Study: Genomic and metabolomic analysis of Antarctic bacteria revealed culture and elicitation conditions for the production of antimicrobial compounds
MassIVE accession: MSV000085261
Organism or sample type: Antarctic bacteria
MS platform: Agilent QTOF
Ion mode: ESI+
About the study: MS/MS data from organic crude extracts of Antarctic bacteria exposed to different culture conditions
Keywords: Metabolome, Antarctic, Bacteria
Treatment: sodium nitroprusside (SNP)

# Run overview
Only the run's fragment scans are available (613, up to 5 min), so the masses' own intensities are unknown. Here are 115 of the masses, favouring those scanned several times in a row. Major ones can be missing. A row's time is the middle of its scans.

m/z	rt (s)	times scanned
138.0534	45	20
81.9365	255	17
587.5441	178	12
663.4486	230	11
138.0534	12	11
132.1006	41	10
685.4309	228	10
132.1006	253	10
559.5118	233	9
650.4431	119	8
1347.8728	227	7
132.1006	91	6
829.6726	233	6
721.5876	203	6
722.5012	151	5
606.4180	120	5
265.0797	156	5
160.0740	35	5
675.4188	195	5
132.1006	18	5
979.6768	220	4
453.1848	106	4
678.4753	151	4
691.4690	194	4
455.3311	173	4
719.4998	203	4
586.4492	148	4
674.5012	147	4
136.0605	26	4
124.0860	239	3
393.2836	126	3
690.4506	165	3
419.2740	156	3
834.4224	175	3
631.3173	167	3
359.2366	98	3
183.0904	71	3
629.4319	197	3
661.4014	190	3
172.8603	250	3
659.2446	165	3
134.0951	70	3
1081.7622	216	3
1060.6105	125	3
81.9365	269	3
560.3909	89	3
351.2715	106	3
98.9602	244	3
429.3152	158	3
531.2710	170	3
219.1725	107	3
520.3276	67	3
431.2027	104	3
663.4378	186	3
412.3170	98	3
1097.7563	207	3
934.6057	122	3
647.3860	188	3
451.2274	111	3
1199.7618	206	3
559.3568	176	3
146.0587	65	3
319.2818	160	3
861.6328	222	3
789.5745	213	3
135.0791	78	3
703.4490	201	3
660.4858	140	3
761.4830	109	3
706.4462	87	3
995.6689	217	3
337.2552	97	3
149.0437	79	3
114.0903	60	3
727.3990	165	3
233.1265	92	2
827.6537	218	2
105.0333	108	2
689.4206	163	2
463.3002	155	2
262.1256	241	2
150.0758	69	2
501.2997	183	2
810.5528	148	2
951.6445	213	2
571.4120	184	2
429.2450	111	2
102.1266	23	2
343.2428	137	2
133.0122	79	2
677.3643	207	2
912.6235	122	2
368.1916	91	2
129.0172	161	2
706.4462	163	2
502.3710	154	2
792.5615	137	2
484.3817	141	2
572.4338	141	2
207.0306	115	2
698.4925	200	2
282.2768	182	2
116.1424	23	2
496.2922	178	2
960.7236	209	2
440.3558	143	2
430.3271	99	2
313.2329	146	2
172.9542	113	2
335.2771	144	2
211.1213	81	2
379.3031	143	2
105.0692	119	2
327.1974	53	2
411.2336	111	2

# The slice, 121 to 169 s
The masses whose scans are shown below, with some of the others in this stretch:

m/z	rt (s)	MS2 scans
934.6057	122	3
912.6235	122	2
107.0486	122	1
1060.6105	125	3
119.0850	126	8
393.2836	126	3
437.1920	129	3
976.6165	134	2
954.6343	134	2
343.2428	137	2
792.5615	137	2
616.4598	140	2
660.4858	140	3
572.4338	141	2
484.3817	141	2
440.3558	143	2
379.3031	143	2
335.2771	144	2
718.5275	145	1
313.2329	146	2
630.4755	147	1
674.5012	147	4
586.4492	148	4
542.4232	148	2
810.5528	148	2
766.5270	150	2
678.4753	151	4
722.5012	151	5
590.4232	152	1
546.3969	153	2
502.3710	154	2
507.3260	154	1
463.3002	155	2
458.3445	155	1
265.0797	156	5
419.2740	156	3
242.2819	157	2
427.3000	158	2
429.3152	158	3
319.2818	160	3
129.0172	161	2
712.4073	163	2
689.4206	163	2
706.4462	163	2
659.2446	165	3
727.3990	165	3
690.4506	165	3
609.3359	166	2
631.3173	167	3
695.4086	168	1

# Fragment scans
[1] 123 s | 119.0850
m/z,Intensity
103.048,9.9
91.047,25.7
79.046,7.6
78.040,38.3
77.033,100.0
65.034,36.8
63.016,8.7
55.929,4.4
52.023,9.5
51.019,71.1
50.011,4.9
Best ion formula, uncertain: C9H11+. This scan alone may not settle the call. Much of the strong signal is not assigned to this ion.

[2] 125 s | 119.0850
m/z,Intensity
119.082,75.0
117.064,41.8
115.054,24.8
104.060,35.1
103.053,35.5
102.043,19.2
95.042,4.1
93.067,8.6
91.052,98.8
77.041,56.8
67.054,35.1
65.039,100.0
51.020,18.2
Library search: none. No formula scored well. Small ions: 65.039 C5H5+.

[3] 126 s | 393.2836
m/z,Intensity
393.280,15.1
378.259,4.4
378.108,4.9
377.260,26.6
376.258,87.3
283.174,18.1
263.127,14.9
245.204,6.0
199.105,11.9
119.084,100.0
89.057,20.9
Tentatively CC(C)(C)C(=O)Nc1cc(NC(=O)C(C)(C)C)cc(NC(=O)C(C)(C)C)c1 (C21H33N3O3, [M+NH4]+). This scan alone may not settle the call. (p = 0.66).
Peak formulas, by exact mass: 119.084 C9H11+; 283.174 C13H23N4O3+ loss of C8H14; 376.258 C21H34N3O3+ loss of NH3; 393.280 precursor
Possible structures for C21H33N3O3 [M+NH4]+ (probability): CC(C)(C)C(=O)Nc1cc(NC(=O)C(C)(C)C)cc(NC(=O)C(C)(C)C)c1 0.66; CC(C)(C)C(=O)Nc1cccc(NC(=O)C(C)(C)C)c1NC(=O)C(C)(C)C 0.03; not listed 0.31

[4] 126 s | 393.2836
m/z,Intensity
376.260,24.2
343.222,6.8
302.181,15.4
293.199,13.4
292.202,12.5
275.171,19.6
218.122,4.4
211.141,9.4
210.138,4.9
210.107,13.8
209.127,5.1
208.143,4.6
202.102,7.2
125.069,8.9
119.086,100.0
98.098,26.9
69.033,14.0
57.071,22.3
Tentatively CC(C)(C)C(=O)Nc1cc(NC(=O)C(C)(C)C)cc(NC(=O)C(C)(C)C)c1 (C21H33N3O3, [M+NH4]+). (p = 0.61). Class: Benzene and substituted derivatives. This scan alone may not settle the call.
Peak formulas, by exact mass: 57.071 C4H9+; 69.033 C4H5O+; 119.086 C9H11+; 125.069 C6H9N2O+; 208.143 C11H18N3O+ loss of C10H19NO2; 209.127 C11H17N2O2+ loss of C10H20N2O; 211.141 C11H19N2O2+ loss of C10H18N2O; 292.202 C16H26N3O2+ loss of C5H11NO; 376.260 C21H34N3O3+ loss of NH3
Possible structures for C21H33N3O3 [M+NH4]+ (probability): CC(C)(C)C(=O)Nc1cc(NC(=O)C(C)(C)C)cc(NC(=O)C(C)(C)C)c1 0.61; N-[3,5-bis(2-methylbutanoylamino)phenyl]-2-methylbutanamide, CCC(C)C(=O)Nc1cc(NC(=O)C(C)CC)cc(NC(=O)C(C)CC)c1 0.04; not listed 0.35

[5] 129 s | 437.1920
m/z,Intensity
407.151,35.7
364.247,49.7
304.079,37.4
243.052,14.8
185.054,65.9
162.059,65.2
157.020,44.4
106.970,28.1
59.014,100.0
Best ion formula, uncertain: C24H30NaO6+. Another ion of the same compound would help confirm this.

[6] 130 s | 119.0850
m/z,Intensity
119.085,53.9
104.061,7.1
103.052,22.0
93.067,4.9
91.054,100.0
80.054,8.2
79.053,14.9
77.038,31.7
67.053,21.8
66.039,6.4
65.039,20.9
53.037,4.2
Ion formula C9H11+; adduct and structure open. (p = 1.00).
Peak formulas, by exact mass: 65.039 C5H5+ loss of C4H6; 67.053 C5H7+ loss of C4H4; 77.038 C6H5+ loss of C3H6; 79.053 C6H7+ loss of C3H4; 91.054 C7H7+ loss of C2H4; 103.052 C8H7+ loss of CH4; 119.085 precursor

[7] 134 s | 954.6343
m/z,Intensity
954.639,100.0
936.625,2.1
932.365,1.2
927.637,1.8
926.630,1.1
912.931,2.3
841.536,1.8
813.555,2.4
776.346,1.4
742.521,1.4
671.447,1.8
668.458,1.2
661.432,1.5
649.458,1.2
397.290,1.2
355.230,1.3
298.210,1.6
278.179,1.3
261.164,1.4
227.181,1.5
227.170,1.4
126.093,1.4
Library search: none. No formula scored well. Mass differences fit H2O to 936.625.

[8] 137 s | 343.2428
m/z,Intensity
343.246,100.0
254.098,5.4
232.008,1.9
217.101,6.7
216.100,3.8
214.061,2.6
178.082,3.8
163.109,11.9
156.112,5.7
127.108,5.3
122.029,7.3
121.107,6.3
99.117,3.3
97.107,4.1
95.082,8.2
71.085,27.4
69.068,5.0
Likely formula C17H36O5 ([M+Na]+, ion C17H36NaO5+). Another ion of the same compound would help confirm this. (p = 0.92).
Peak formulas, by exact mass: 69.068 C5H9+; 71.085 C5H11+; 99.117 C7H15+; 343.246 precursor

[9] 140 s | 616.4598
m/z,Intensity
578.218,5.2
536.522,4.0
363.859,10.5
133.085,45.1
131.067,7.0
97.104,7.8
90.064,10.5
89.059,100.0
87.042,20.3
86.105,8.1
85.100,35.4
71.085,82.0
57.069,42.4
Likely formula C30H62O11 ([M+NH4]+, ion C30H66NO11+). (p = 0.95).
Peak formulas, by exact mass: 57.069 C4H9+; 71.085 C5H11+; 85.100 C6H13+; 87.042 C4H7O2+; 89.059 C4H9O2+; 133.085 C6H13O3+
Possible structures for C30H62O11 [M+NH4]+ (probability): CCCCCCCCCCOCCOCCOCCOCCOCCOCCOCCOCCOCCOCCO 0.46; not listed 0.54

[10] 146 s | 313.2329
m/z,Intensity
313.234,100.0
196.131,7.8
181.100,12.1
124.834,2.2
Ion formula C16H34NaO4+; adduct and structure open. Another ion of the same compound would help confirm this.

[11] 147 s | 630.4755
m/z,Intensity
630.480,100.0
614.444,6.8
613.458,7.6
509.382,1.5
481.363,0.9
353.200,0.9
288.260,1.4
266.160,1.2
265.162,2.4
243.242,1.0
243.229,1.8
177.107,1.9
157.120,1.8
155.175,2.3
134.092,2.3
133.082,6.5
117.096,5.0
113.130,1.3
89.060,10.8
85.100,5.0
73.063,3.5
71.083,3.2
Best ion formula, uncertain: C31H68NO11+. (p = 0.82).
Peak formulas, by exact mass: 73.063 C4H9O+; 85.100 C6H13+; 89.060 C4H9O2+; 243.229 C15H31O2+; 265.162 C12H25O6+; 266.160 C11H24NO6+; 614.444 C30H64NO11+ loss of CH4; 630.480 precursor

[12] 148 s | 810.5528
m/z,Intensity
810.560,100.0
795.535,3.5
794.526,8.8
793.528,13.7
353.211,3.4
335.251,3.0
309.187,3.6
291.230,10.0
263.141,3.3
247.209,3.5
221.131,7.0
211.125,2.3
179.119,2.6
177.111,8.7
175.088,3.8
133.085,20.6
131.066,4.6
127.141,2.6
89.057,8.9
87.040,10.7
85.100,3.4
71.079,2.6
Best ion formula, uncertain: C41H80NO14+. (p = 0.59).
Peak formulas, by exact mass: 85.100 C6H13+; 133.085 C6H13O3+; 177.111 C8H17O4+; 221.131 C17H17+; 263.141 C19H19O+; 291.230 C19H31O2+; 353.211 C23H29O3+; 793.528 C41H77O14+ loss of NH3; 794.526 C40H76NO14+ loss of CH4; 810.560 precursor

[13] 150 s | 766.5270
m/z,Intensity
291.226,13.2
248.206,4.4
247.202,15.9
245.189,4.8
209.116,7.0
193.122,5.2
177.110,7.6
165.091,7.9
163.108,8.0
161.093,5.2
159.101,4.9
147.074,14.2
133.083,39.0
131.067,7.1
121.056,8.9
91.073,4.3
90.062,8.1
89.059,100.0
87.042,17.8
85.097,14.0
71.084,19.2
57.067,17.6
Likely formula C39H72O13 ([M+NH4]+, ion C39H76NO13+). This scan alone may not settle the call. (p = 0.87).
Peak formulas, by exact mass: 71.084 C5H11+; 87.042 C4H7O2+; 89.059 C4H9O2+; 159.101 C8H15O3+; 165.091 C10H13O2+; 193.122 C12H17O2+; 209.116 C12H17O3+; 245.189 C17H25O+
Possible structures for C39H72O13 [M+NH4]+ (probability): CCCCCCCCCc1ccc(OCCOCCOCCOCCOCCOCCOCCOCCOCCOCCOCCOCCO)cc1 0.29; not listed 0.71

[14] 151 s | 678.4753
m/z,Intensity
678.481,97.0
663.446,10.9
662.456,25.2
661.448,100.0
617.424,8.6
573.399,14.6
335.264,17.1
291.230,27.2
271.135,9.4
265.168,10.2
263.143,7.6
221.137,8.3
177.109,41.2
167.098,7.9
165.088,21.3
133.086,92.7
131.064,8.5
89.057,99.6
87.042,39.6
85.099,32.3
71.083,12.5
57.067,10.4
Best ion formula, uncertain: C35H68NO11+. (p = 0.68).
Peak formulas, by exact mass: 133.086 C6H13O3+; 221.137 C10H21O5+; 263.143 C19H19O+; 291.230 C19H31O2+; 573.399 C31H57O9+ loss of C4H11NO2; 617.424 C33H61O10+ loss of C2H7NO; 661.448 C35H65O11+ loss of NH3; 678.481 precursor
Possible structures for C35H64O11 [M+NH4]+ (probability): CCCCCCCCCc1ccc(OCCOCCOCCOCCOCCOCCOCCOCCOCCOCCO)cc1 0.43; not listed 0.57

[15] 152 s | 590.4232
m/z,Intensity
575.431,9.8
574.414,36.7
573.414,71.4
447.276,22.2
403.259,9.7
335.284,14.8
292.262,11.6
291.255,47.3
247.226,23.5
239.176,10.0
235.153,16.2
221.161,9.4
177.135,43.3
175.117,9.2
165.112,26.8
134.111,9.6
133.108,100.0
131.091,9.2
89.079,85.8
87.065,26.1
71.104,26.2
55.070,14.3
Ion formula C31H60NO9+; adduct and structure open. This scan alone may not settle the call.

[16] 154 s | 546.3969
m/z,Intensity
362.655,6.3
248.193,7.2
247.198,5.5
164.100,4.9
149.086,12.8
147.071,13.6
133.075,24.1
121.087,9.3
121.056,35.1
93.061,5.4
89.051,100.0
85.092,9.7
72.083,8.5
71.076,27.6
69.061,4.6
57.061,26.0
Best ion formula, uncertain: C29H56NO8+. This scan alone may not settle the call. Much of the strong signal is not assigned to this ion.

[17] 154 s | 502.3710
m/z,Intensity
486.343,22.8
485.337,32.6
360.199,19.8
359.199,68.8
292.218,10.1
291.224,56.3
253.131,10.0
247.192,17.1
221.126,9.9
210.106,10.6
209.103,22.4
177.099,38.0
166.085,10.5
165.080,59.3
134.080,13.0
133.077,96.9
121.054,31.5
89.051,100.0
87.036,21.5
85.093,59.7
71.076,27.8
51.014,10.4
Best ion formula, uncertain: C27H52NO7+. This scan alone may not settle the call. Much of the strong signal is not assigned to this ion.

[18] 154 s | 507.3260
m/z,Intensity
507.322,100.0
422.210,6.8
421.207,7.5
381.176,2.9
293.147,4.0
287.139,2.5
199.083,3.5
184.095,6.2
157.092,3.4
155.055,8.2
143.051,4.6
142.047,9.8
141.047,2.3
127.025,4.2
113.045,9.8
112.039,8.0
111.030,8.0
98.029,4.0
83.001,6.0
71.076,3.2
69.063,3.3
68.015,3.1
Best ion formula, uncertain: C27H48NaO7+. Another ion of the same compound would help confirm this.

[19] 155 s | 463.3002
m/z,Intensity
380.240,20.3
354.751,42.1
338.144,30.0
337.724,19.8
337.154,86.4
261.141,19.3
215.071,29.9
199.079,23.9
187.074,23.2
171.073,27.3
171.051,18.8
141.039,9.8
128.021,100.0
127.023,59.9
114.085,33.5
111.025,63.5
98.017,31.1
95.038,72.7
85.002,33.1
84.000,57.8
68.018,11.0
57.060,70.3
Best ion formula, uncertain: C25H44NaO6+. This scan alone may not settle the call. Much of the strong signal is not assigned to this ion.

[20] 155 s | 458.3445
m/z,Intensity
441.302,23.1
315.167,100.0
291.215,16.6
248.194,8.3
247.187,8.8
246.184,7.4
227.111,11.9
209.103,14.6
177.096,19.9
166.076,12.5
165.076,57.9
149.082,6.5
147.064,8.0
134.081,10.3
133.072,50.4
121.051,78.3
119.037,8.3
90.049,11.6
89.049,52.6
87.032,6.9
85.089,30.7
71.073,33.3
Best ion formula, uncertain: C25H48NO6+. Another ion of the same compound would help confirm this. (p = 0.68).
Peak formulas, by exact mass: 147.064 C6H11O4+; 149.082 C6H13O4+; 165.076 C6H13O5+; 246.184 C16H24NO+; 247.187 C13H27O4+; 291.215 C15H31O5+ loss of C10H17NO

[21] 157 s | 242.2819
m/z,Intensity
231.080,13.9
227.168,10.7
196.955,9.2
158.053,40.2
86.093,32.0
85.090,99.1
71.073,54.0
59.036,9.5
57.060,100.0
Ion formula C16H36N+; adduct and structure open. This scan alone may not settle the call.

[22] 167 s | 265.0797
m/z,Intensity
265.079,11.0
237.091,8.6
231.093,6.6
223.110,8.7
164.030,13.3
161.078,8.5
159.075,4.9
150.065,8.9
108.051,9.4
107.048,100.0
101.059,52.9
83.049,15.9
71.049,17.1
Best ion formula, uncertain: C12H13N2O5+. This scan alone may not settle the call. (p = 0.80).
Peak formulas, by exact mass: 71.049 C4H7O+ loss of C8H6N2O4; 83.049 C5H7O+ loss of C7H6N2O4; 101.059 C5H9O2+ loss of C7H4N2O3; 107.048 C7H7O+ loss of C5H6N2O4; 265.079 precursor
Possible structures (probability): CC1OC(=O)C1NC(=O)c1cccc(NC=O)c1O as [M+H]+ (in silico) 0.05; Streptomyceamide B, CC1OC(=O)c2cccc(NC=O)c2OC(=O)C1N as [M+H]+ 0.05; N-(3-formamido-2-hydroxybenzoyl)-l-threonine, CC(O)C(NC(=O)c1cccc(NC=O)c1O)C(=O)O as [M+H-H2O]+ 0.05; CC1OC(c2cccc(NC=O)c2O)=NC1C(=O)O as [M+H]+ (in silico) 0.04; not listed 0.81

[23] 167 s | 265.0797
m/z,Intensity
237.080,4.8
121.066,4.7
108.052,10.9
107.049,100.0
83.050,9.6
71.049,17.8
Best ion formula, uncertain: C12H13N2O5+. This scan alone may not settle the call. (p = 0.77).
Peak formulas, by exact mass: 71.049 C4H7O+ loss of C8H6N2O4; 83.050 C5H7O+ loss of C7H6N2O4; 107.049 C7H7O+ loss of C5H6N2O4; 121.066 C8H9O+ loss of C4H4N2O4
Possible structures (probability): CC1OC(=O)C1NC(=O)c1cccc(NC=O)c1O as [M+H]+ (in silico) 0.05; Streptomyceamide B, CC1OC(=O)c2cccc(NC=O)c2OC(=O)C1N as [M+H]+ 0.05; N-(3-formamido-2-hydroxybenzoyl)-l-threonine, CC(O)C(NC(=O)c1cccc(NC=O)c1O)C(=O)O as [M+H-H2O]+ 0.05; CC1OC(c2cccc(NC=O)c2O)=NC1C(=O)O as [M+H]+ (in silico) 0.04; not listed 0.81

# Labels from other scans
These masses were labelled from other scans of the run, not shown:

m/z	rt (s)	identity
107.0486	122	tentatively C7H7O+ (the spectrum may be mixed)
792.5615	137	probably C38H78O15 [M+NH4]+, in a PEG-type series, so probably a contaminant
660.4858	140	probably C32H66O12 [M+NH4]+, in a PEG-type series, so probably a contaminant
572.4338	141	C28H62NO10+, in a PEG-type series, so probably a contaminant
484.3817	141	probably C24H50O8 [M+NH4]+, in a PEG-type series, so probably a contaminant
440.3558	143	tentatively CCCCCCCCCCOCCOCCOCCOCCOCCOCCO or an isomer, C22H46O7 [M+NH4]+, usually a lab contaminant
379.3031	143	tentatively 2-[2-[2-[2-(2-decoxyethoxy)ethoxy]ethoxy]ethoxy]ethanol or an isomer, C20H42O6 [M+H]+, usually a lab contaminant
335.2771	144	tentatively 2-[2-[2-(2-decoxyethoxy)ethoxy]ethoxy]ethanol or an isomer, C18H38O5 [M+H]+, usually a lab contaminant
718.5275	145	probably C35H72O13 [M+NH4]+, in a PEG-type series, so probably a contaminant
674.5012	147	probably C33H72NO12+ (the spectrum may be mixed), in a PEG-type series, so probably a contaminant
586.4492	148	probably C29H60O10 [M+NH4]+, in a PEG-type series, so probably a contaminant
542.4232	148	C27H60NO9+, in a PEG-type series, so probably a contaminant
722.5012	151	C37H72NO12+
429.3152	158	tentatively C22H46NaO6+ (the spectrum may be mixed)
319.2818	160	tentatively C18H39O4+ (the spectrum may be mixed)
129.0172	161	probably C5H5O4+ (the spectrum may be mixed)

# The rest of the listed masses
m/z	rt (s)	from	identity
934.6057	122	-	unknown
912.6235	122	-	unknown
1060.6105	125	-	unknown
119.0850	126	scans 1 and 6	tentatively C9H11+ (the spectrum may be mixed)
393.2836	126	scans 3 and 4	tentatively CC(C)(C)C(=O)Nc1cc(NC(=O)C(C)(C)C)cc(NC(=O)C(C)(C)C)c1, C21H33N3O3 [M+NH4]+, usually a lab contaminant
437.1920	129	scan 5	tentatively C24H30NaO6+
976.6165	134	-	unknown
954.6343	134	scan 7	unknown
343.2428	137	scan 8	probably C17H36O5 [M+Na]+
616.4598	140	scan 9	probably C30H62O11 [M+NH4]+, in a PEG-type series, so probably a contaminant
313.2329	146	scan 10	probably C16H34NaO4+
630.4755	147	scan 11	tentatively C31H68NO11+, in a PEG-type series, so probably a contaminant
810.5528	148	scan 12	tentatively C41H80NO14+
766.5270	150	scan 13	probably C39H72O13 [M+NH4]+
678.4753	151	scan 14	tentatively C35H68NO11+
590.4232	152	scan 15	probably C31H60NO9+
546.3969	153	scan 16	tentatively C29H56NO8+ (the spectrum may be mixed)
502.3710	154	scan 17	tentatively C27H52NO7+ (the spectrum may be mixed)
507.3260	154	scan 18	tentatively C27H48NaO7+
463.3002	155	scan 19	tentatively C25H44NaO6+ (the spectrum may be mixed)
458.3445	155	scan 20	tentatively C25H48NO6+
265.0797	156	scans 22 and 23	tentatively C12H13N2O5+
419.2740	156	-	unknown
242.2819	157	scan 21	probably C16H36N+
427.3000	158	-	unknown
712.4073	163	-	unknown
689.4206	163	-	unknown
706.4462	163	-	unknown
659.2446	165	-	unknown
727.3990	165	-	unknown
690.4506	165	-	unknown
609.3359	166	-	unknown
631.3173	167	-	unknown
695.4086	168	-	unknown